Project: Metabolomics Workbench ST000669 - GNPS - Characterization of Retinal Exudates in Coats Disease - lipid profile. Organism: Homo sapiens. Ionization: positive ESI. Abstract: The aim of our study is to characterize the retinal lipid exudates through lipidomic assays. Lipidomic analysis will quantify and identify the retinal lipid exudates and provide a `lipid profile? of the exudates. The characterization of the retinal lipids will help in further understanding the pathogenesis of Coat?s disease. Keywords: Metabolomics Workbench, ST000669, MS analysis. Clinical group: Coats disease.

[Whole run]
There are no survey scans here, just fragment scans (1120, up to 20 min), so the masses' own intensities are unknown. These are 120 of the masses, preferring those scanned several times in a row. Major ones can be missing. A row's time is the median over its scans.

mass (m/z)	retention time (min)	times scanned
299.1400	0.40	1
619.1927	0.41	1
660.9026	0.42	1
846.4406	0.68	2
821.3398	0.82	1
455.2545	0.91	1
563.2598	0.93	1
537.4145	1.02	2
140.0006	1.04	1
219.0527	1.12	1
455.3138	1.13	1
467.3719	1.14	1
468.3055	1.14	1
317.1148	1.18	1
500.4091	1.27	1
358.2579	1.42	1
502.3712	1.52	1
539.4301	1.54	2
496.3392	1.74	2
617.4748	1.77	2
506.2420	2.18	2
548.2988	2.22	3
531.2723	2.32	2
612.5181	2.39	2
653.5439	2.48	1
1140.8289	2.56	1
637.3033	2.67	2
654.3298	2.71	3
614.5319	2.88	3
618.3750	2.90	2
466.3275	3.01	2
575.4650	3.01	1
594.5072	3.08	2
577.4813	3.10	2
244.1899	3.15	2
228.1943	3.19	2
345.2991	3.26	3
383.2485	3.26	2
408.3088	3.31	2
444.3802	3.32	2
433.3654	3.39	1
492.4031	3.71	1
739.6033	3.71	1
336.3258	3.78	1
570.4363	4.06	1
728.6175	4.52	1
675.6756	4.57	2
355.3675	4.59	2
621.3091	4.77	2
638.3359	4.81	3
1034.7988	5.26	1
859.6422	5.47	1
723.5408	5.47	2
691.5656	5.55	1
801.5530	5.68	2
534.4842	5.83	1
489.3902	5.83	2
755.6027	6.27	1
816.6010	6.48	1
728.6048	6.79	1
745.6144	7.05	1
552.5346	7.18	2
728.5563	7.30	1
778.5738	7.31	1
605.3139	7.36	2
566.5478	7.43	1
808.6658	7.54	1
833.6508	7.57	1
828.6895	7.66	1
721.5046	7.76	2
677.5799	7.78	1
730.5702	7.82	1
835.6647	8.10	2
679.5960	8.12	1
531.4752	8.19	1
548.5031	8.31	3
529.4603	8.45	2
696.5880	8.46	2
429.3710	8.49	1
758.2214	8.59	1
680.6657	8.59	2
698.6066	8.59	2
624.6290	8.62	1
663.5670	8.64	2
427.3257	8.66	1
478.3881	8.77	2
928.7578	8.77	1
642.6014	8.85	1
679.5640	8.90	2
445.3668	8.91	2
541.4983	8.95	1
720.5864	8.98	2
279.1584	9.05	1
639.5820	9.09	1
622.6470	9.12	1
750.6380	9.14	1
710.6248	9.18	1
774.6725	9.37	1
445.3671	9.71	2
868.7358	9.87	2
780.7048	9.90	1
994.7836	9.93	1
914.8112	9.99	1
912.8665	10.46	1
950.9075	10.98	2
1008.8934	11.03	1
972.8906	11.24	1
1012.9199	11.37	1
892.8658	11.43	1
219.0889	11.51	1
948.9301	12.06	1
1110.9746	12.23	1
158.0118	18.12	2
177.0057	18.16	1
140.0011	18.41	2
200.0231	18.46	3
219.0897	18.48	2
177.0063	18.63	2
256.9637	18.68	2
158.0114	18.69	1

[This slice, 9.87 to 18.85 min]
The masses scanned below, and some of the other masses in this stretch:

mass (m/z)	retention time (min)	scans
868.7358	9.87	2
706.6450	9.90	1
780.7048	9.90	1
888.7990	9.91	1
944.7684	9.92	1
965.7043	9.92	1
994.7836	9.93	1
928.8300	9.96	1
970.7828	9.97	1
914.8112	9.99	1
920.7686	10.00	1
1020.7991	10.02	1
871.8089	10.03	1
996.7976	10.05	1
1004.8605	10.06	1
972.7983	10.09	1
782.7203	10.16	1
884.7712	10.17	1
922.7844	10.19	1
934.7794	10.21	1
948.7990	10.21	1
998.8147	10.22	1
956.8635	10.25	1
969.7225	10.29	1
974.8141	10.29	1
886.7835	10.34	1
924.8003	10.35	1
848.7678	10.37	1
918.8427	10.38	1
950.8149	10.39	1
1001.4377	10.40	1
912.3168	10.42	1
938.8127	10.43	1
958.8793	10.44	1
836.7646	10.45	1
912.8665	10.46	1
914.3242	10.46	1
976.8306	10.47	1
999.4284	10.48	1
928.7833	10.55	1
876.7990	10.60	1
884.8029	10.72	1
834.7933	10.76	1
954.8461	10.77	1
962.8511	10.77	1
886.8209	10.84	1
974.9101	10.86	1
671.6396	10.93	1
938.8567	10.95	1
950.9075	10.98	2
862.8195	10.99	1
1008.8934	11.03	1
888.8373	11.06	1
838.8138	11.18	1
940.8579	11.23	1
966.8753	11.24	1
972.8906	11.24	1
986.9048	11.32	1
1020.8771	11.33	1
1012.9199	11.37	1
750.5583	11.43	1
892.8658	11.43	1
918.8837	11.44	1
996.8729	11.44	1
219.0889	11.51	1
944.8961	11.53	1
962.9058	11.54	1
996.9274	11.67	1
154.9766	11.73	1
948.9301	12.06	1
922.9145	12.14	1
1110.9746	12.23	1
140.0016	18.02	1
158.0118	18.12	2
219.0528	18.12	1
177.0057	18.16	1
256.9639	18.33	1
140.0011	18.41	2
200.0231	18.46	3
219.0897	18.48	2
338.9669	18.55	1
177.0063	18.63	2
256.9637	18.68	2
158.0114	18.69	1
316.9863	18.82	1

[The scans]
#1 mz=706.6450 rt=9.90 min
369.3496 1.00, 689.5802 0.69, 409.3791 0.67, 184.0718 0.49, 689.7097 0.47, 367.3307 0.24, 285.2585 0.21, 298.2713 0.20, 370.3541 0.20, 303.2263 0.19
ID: Level 3: CE 21:3 | C48H80O2 | [M+NH4]+.
Peaks:
285.2585 = C21H33+
369.3496 = C27H45+

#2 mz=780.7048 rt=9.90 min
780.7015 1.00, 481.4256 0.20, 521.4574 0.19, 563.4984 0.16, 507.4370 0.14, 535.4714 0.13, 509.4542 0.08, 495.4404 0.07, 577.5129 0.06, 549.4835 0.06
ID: triacylglycerol; TG 45:1; C48H90O6; [M+NH4]+.
Peaks:
481.4256 = C30H57O4+
495.4404 = C31H59O4+
507.4370 = C32H59O4+
509.4542 = C32H61O4+
521.4574 = C33H61O4+
535.4714 = C34H63O4+
549.4835 = C35H65O4+
780.7015 = precursor

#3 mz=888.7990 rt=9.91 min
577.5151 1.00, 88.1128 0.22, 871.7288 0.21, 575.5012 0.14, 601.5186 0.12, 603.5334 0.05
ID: Ion formula C56H106NO6+; adduct and structure open. Confidence 0.91.
Peaks:
575.5012 = C37H67O4+
577.5151 = C37H69O4+
601.5186 = C39H69O4+
603.5334 = C39H71O4+

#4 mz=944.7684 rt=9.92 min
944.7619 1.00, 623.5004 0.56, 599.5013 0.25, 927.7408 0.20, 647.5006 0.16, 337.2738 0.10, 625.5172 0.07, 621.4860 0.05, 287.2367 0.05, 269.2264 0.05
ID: Level 3: TG 58:10 | C61H98O6 | [M+NH4]+.
Peaks:
269.2264 = C20H29+
287.2367 = C20H31O+
337.2738 = C21H37O3+
599.5013 = C39H67O4+
621.4860 = C41H65O4+
623.5004 = C41H67O4+
625.5172 = C41H69O4+
647.5006 = C43H67O4+
927.7408 = C61H99O6+ loss of NH3
944.7619 = precursor

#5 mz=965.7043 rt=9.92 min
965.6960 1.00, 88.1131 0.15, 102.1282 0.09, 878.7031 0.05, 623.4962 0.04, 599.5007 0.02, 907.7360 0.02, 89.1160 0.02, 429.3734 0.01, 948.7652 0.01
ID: Comes out with scan 4, and the two masses fit one molecule, C61H98O6, as [M+NH4]+ there and [M+K]+ here. That would make the ion C61H98KO6+.

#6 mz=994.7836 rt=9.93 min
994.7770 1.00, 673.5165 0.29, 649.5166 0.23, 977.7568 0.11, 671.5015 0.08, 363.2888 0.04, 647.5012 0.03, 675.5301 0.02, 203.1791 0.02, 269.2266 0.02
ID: Level 3: TG 62:13 | C65H100O6 | [M+NH4]+.
Peaks:
203.1791 = C15H23+
269.2266 = C20H29+
363.2888 = C23H39O3+
647.5012 = C43H67O4+
649.5166 = C43H69O4+
671.5015 = C45H67O4+
673.5165 = C45H69O4+
675.5301 = C45H71O4+
977.7568 = C65H101O6+ loss of NH3
994.7770 = precursor

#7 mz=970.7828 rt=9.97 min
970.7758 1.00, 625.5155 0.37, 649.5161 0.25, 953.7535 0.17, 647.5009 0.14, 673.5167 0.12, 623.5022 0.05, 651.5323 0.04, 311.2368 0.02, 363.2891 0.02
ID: [M+NH4]+ of TG 60:11, C63H100O6 (rule-based lipid annotation).
Peaks:
311.2368 = C22H31O+
363.2891 = C23H39O3+
623.5022 = C41H67O4+
625.5155 = C41H69O4+
647.5009 = C43H67O4+
649.5161 = C43H69O4+
651.5323 = C43H71O4+
673.5167 = C45H69O4+
953.7535 = C63H101O6+ loss of NH3
970.7758 = precursor

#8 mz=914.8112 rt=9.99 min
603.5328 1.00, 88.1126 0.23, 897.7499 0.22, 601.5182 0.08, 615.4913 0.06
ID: Ion formula C58H108NO6+; adduct and structure open. Confidence 0.99. Class: Glycerolipids.
Peaks:
601.5182 = C39H69O4+
603.5328 = C39H71O4+

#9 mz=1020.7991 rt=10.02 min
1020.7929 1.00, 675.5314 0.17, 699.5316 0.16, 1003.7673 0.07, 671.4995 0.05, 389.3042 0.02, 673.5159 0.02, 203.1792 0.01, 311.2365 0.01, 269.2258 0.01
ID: Ion C67H106NO6+, likely [M+NH4]+ of C67H102O6; structure open. Confidence 0.96. Class: Glycerolipids.
Peaks:
203.1792 = C15H23+
269.2258 = C20H29+
311.2365 = C22H31O+
389.3042 = C25H41O3+
671.4995 = C45H67O4+
673.5159 = C45H69O4+
675.5314 = C45H71O4+
699.5316 = C47H71O4+
1003.7673 = C67H103O6+ loss of NH3
1020.7929 = precursor

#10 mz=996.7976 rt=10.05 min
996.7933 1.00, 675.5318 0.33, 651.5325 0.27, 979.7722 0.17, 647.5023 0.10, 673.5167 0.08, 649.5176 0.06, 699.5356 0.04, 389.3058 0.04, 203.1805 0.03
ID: Level 3: TG 62:12 | C65H102O6 | [M+NH4]+. Sum composition; the individual chains are not resolved.
Peaks:
203.1805 = C15H23+
389.3058 = C25H41O3+
647.5023 = C43H67O4+
649.5176 = C43H69O4+
651.5325 = C43H71O4+
673.5167 = C45H69O4+
675.5318 = C45H71O4+
699.5356 = C47H71O4+
979.7722 = C65H103O6+ loss of NH3
996.7933 = precursor

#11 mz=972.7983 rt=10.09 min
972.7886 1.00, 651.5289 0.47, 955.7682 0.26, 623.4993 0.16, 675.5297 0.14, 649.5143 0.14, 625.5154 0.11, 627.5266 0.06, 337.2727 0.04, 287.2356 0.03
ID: Lipid: TG 60:10 (C63H102O6, [M+NH4]+).
Peaks:
287.2356 = C20H31O+
337.2727 = C21H37O3+
623.4993 = C41H67O4+
625.5154 = C41H69O4+
649.5143 = C43H69O4+
675.5297 = C45H71O4+
955.7682 = C63H103O6+ loss of NH3
972.7886 = precursor

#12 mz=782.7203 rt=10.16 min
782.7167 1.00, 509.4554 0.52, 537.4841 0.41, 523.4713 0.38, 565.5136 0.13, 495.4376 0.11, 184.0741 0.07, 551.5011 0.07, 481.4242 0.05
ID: triacylglycerol; TG 45:0; C48H92O6; [M+NH4]+.
Peaks:
481.4242 = C30H57O4+
495.4376 = C31H59O4+
509.4554 = C32H61O4+
523.4713 = C33H63O4+
537.4841 = C34H65O4+
551.5011 = C35H67O4+
782.7167 = precursor

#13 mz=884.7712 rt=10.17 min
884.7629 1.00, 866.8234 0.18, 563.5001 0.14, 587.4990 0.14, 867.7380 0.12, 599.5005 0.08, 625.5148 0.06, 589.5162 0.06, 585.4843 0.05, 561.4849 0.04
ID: Level 3: TG 53:5 | C56H98O6 | [M+NH4]+.
Peaks:
561.4849 = C36H65O4+
563.5001 = C36H67O4+
585.4843 = C38H65O4+
587.4990 = C38H67O4+
589.5162 = C38H69O4+
599.5005 = C39H67O4+
625.5148 = C41H69O4+
867.7380 = C56H99O6+ loss of NH3
884.7629 = precursor

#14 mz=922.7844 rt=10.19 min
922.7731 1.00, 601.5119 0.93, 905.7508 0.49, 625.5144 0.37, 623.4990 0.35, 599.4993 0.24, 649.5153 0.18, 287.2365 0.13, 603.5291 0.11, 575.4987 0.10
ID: Ion formula C59H104NO6+; adduct and structure open.

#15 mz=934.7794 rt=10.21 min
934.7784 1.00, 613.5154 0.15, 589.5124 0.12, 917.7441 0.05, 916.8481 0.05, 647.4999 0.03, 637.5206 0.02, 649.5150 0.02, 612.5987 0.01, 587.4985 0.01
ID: Level 4: C60H104NO6+.
Peaks:
587.4985 = C38H67O4+
613.5154 = C40H69O4+
637.5206 = C42H69O4+
647.4999 = C43H67O4+
649.5150 = C43H69O4+
934.7784 = precursor

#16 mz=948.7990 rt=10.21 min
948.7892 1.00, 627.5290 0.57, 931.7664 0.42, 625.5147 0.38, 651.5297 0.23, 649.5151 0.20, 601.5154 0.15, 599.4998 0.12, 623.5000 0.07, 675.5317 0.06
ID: Formula only (level 4): ion C61H106NO6+; adduct uncertain.
Peaks:
599.4998 = C39H67O4+
601.5154 = C39H69O4+
623.5000 = C41H67O4+
625.5147 = C41H69O4+
649.5151 = C43H69O4+
651.5297 = C43H71O4+
675.5317 = C45H71O4+
948.7892 = precursor

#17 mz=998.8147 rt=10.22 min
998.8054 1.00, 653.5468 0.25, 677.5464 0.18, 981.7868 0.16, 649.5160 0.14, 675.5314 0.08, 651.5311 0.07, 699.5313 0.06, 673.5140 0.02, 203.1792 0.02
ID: triacylglycerol; TG 62:11; C65H104O6; [M+NH4]+.
Peaks:
203.1792 = C15H23+
649.5160 = C43H69O4+
651.5311 = C43H71O4+
653.5468 = C43H73O4+
673.5140 = C45H69O4+
675.5314 = C45H71O4+
677.5464 = C45H73O4+
699.5313 = C47H71O4+
981.7868 = C65H105O6+ loss of NH3
998.8054 = precursor

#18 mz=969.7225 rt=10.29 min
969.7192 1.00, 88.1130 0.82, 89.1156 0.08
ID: Best ion formula, uncertain: C61H102KO6+. Another ion of the same compound would help confirm this.

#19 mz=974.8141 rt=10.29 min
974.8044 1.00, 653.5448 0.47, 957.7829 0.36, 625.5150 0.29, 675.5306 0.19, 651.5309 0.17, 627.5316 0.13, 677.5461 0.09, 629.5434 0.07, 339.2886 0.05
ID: Level 3: TG 60:9 | C63H104O6 | [M+NH4]+. Sum composition; the individual chains are not resolved.
Peaks:
339.2886 = C21H39O3+
625.5150 = C41H69O4+
627.5316 = C41H71O4+
651.5309 = C43H71O4+
653.5448 = C43H73O4+
675.5306 = C45H71O4+
677.5461 = C45H73O4+
957.7829 = C63H105O6+ loss of NH3
974.8044 = precursor

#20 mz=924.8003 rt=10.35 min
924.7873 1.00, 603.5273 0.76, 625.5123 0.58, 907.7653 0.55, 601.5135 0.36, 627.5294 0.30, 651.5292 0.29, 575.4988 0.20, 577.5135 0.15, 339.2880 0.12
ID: Ion formula C59H106NO6+; adduct and structure open.

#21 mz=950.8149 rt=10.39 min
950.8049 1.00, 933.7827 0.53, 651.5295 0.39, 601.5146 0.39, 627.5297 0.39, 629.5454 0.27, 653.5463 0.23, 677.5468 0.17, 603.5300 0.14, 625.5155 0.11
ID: Lipid: TG 58:7 (C61H104O6, [M+NH4]+).
Peaks:
601.5146 = C39H69O4+
603.5300 = C39H71O4+
625.5155 = C41H69O4+
627.5297 = C41H71O4+
629.5454 = C41H73O4+
651.5295 = C43H71O4+
653.5463 = C43H73O4+
677.5468 = C45H73O4+
933.7827 = C61H105O6+ loss of NH3
950.8049 = precursor

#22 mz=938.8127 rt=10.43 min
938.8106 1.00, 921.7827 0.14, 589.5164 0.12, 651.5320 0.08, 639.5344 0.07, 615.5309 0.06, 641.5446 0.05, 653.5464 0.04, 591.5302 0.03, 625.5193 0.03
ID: Lipid: TG 57:6 (C60H104O6, [M+NH4]+). Only the total of carbons and double bonds is known.
Peaks:
589.5164 = C38H69O4+
591.5302 = C38H71O4+
615.5309 = C40H71O4+
625.5193 = C41H69O4+
639.5344 = C42H71O4+
651.5320 = C43H71O4+
653.5464 = C43H73O4+
921.7827 = C60H105O6+ loss of NH3
938.8106 = precursor

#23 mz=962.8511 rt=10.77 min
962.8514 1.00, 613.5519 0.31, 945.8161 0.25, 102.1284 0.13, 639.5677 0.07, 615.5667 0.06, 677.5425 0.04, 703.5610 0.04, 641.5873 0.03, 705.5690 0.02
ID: Best ion formula, uncertain: C63H112NO5+. Confidence 0.83.
Peaks:
613.5519 = C41H73O3+
615.5667 = C41H75O3+
639.5677 = C43H75O3+
641.5873 = C43H77O3+
962.8514 = precursor

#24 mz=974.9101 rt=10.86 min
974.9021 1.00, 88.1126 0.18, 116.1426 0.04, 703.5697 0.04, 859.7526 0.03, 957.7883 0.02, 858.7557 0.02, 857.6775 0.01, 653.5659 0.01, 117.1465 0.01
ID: Best ion formula, uncertain: C62H120NO6+. Confidence 0.69.
Peaks:
653.5659 = C40H77O6+
974.9021 = precursor

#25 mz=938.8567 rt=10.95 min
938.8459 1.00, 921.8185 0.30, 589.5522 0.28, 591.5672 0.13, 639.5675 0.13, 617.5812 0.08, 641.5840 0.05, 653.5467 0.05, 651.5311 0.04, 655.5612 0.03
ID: Ion formula C61H112NO5+; adduct and structure open. Confidence 0.99. Class: Glycerolipids.
Peaks:
589.5522 = C39H73O3+
591.5672 = C39H75O3+
639.5675 = C43H75O3+
641.5840 = C43H77O3+
653.5467 = C43H73O4+
655.5612 = C43H75O4+
938.8459 = precursor

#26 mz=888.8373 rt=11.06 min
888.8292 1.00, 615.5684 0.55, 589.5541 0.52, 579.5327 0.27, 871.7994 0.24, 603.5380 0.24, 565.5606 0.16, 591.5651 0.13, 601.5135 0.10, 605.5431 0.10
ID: Formula: undetermined. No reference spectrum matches.

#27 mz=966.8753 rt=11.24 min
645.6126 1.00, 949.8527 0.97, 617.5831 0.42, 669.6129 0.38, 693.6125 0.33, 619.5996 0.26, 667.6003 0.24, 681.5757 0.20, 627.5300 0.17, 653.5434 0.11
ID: Losses from the precursor: NH3 to 949.8527. Formula: undetermined. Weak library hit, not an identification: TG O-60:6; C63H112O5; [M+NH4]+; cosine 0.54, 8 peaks.

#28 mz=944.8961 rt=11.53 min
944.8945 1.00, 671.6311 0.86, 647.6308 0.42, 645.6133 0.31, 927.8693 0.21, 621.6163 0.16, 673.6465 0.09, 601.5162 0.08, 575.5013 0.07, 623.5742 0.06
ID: Best ion formula, uncertain: C61H118NO5+.
Peaks:
575.5013 = C37H67O4+
621.6163 = C41H81O3+
645.6133 = C43H81O3+
647.6308 = C43H83O3+
671.6311 = C45H83O3+
673.6465 = C45H85O3+
927.8693 = C61H115O5+ loss of NH3
944.8945 = precursor

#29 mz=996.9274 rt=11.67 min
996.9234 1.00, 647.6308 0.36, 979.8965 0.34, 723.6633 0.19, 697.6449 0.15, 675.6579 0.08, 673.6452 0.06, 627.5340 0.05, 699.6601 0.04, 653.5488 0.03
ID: Best ion formula, uncertain: C65H122NO5+. Confidence 0.56.
Peaks:
627.5340 = C41H71O4+
647.6308 = C43H83O3+
673.6452 = C45H85O3+
697.6449 = C47H85O3+
699.6601 = C47H87O3+
723.6633 = C49H87O3+
996.9234 = precursor

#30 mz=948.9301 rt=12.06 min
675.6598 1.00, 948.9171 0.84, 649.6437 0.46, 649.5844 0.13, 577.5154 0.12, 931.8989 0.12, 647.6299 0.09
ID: Formula: undetermined. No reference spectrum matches.

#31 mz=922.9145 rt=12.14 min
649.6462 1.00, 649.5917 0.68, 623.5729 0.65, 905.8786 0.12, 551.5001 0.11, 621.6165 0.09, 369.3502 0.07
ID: Best ion formula, uncertain: C59H120NO5+.

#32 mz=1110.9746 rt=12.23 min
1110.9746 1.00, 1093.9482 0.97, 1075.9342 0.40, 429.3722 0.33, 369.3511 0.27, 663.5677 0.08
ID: Losses from the precursor: NH3 to 1093.9482, H2O + NH3 to 1075.9342. Formula: undetermined. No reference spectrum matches.

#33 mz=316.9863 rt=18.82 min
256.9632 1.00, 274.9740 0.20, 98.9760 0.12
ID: Reads as inorganic or metal-containing ion. Confidence 0.80.

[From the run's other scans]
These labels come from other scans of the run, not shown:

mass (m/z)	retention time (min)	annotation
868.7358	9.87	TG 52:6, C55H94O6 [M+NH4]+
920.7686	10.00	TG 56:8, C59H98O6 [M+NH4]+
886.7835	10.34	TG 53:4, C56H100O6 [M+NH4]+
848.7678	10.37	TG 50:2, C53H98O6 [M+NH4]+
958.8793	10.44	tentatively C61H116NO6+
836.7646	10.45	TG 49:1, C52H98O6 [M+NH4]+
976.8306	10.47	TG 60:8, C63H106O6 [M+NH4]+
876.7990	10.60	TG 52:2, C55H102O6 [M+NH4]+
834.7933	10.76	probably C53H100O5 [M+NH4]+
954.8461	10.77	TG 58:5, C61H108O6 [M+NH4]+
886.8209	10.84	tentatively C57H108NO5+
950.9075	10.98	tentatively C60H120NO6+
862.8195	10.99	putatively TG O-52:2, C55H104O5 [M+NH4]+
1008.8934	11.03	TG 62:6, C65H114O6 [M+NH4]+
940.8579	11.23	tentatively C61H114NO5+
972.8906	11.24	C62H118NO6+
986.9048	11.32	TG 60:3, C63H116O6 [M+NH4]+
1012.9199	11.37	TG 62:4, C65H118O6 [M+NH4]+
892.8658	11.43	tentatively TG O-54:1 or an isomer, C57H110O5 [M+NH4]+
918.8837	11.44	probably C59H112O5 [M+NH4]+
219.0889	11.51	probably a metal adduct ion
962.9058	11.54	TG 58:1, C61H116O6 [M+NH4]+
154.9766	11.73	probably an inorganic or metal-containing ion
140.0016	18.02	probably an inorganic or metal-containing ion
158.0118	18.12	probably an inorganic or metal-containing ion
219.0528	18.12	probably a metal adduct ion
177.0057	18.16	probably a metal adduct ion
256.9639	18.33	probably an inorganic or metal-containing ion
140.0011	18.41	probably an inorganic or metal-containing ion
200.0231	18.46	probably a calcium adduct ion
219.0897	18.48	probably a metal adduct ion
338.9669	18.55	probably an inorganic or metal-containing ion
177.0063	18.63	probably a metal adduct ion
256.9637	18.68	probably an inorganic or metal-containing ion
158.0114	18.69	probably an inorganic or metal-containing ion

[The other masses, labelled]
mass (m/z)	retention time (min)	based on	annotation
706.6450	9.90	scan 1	CE 21:3, C48H80O2 [M+NH4]+
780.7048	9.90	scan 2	TG 45:1, C48H90O6 [M+NH4]+
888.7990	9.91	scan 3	C56H106NO6+
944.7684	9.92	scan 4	TG 58:10, C61H98O6 [M+NH4]+
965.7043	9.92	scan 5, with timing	probably [M+K]+ of the molecule that gives 944.7684 (TG 58:10)
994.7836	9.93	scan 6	TG 62:13, C65H100O6 [M+NH4]+
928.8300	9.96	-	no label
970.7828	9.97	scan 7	TG 60:11, C63H100O6 [M+NH4]+
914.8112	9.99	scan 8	C58H108NO6+
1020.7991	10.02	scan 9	probably C67H102O6 [M+NH4]+
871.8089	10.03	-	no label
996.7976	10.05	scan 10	TG 62:12, C65H102O6 [M+NH4]+
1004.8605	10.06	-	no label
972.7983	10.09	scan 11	TG 60:10, C63H102O6 [M+NH4]+
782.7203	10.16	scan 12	TG 45:0, C48H92O6 [M+NH4]+
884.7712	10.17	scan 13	TG 53:5, C56H98O6 [M+NH4]+
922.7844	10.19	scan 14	probably C59H104NO6+
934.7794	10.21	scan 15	C60H104NO6+
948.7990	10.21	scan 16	C61H106NO6+
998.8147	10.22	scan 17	TG 62:11, C65H104O6 [M+NH4]+
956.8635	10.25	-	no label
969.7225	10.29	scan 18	tentatively C61H102KO6+
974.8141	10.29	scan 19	TG 60:9, C63H104O6 [M+NH4]+
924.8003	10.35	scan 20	probably C59H106NO6+
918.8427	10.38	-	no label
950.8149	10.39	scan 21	TG 58:7, C61H104O6 [M+NH4]+
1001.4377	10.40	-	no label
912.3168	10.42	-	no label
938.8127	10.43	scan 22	TG 57:6, C60H104O6 [M+NH4]+
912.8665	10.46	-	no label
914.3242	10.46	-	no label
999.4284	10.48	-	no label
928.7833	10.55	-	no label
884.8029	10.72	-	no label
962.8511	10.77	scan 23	tentatively C63H112NO5+
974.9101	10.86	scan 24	tentatively C62H120NO6+
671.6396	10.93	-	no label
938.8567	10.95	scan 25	C61H112NO5+
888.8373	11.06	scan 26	no label
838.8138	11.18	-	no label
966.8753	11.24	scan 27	no label
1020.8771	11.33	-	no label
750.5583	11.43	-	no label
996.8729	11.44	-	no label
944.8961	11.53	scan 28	tentatively C61H118NO5+
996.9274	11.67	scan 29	tentatively C65H122NO5+
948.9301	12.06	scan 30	no label
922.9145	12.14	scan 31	tentatively C59H120NO5+
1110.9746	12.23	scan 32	no label
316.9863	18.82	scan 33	probably an inorganic or metal-containing ion

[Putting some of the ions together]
- At 9.92 min, 2 masses probably come from one molecule, TG 58:10 (C61H98O6): 944.7684 [M+NH4]+ and 965.7043 [M+K]+.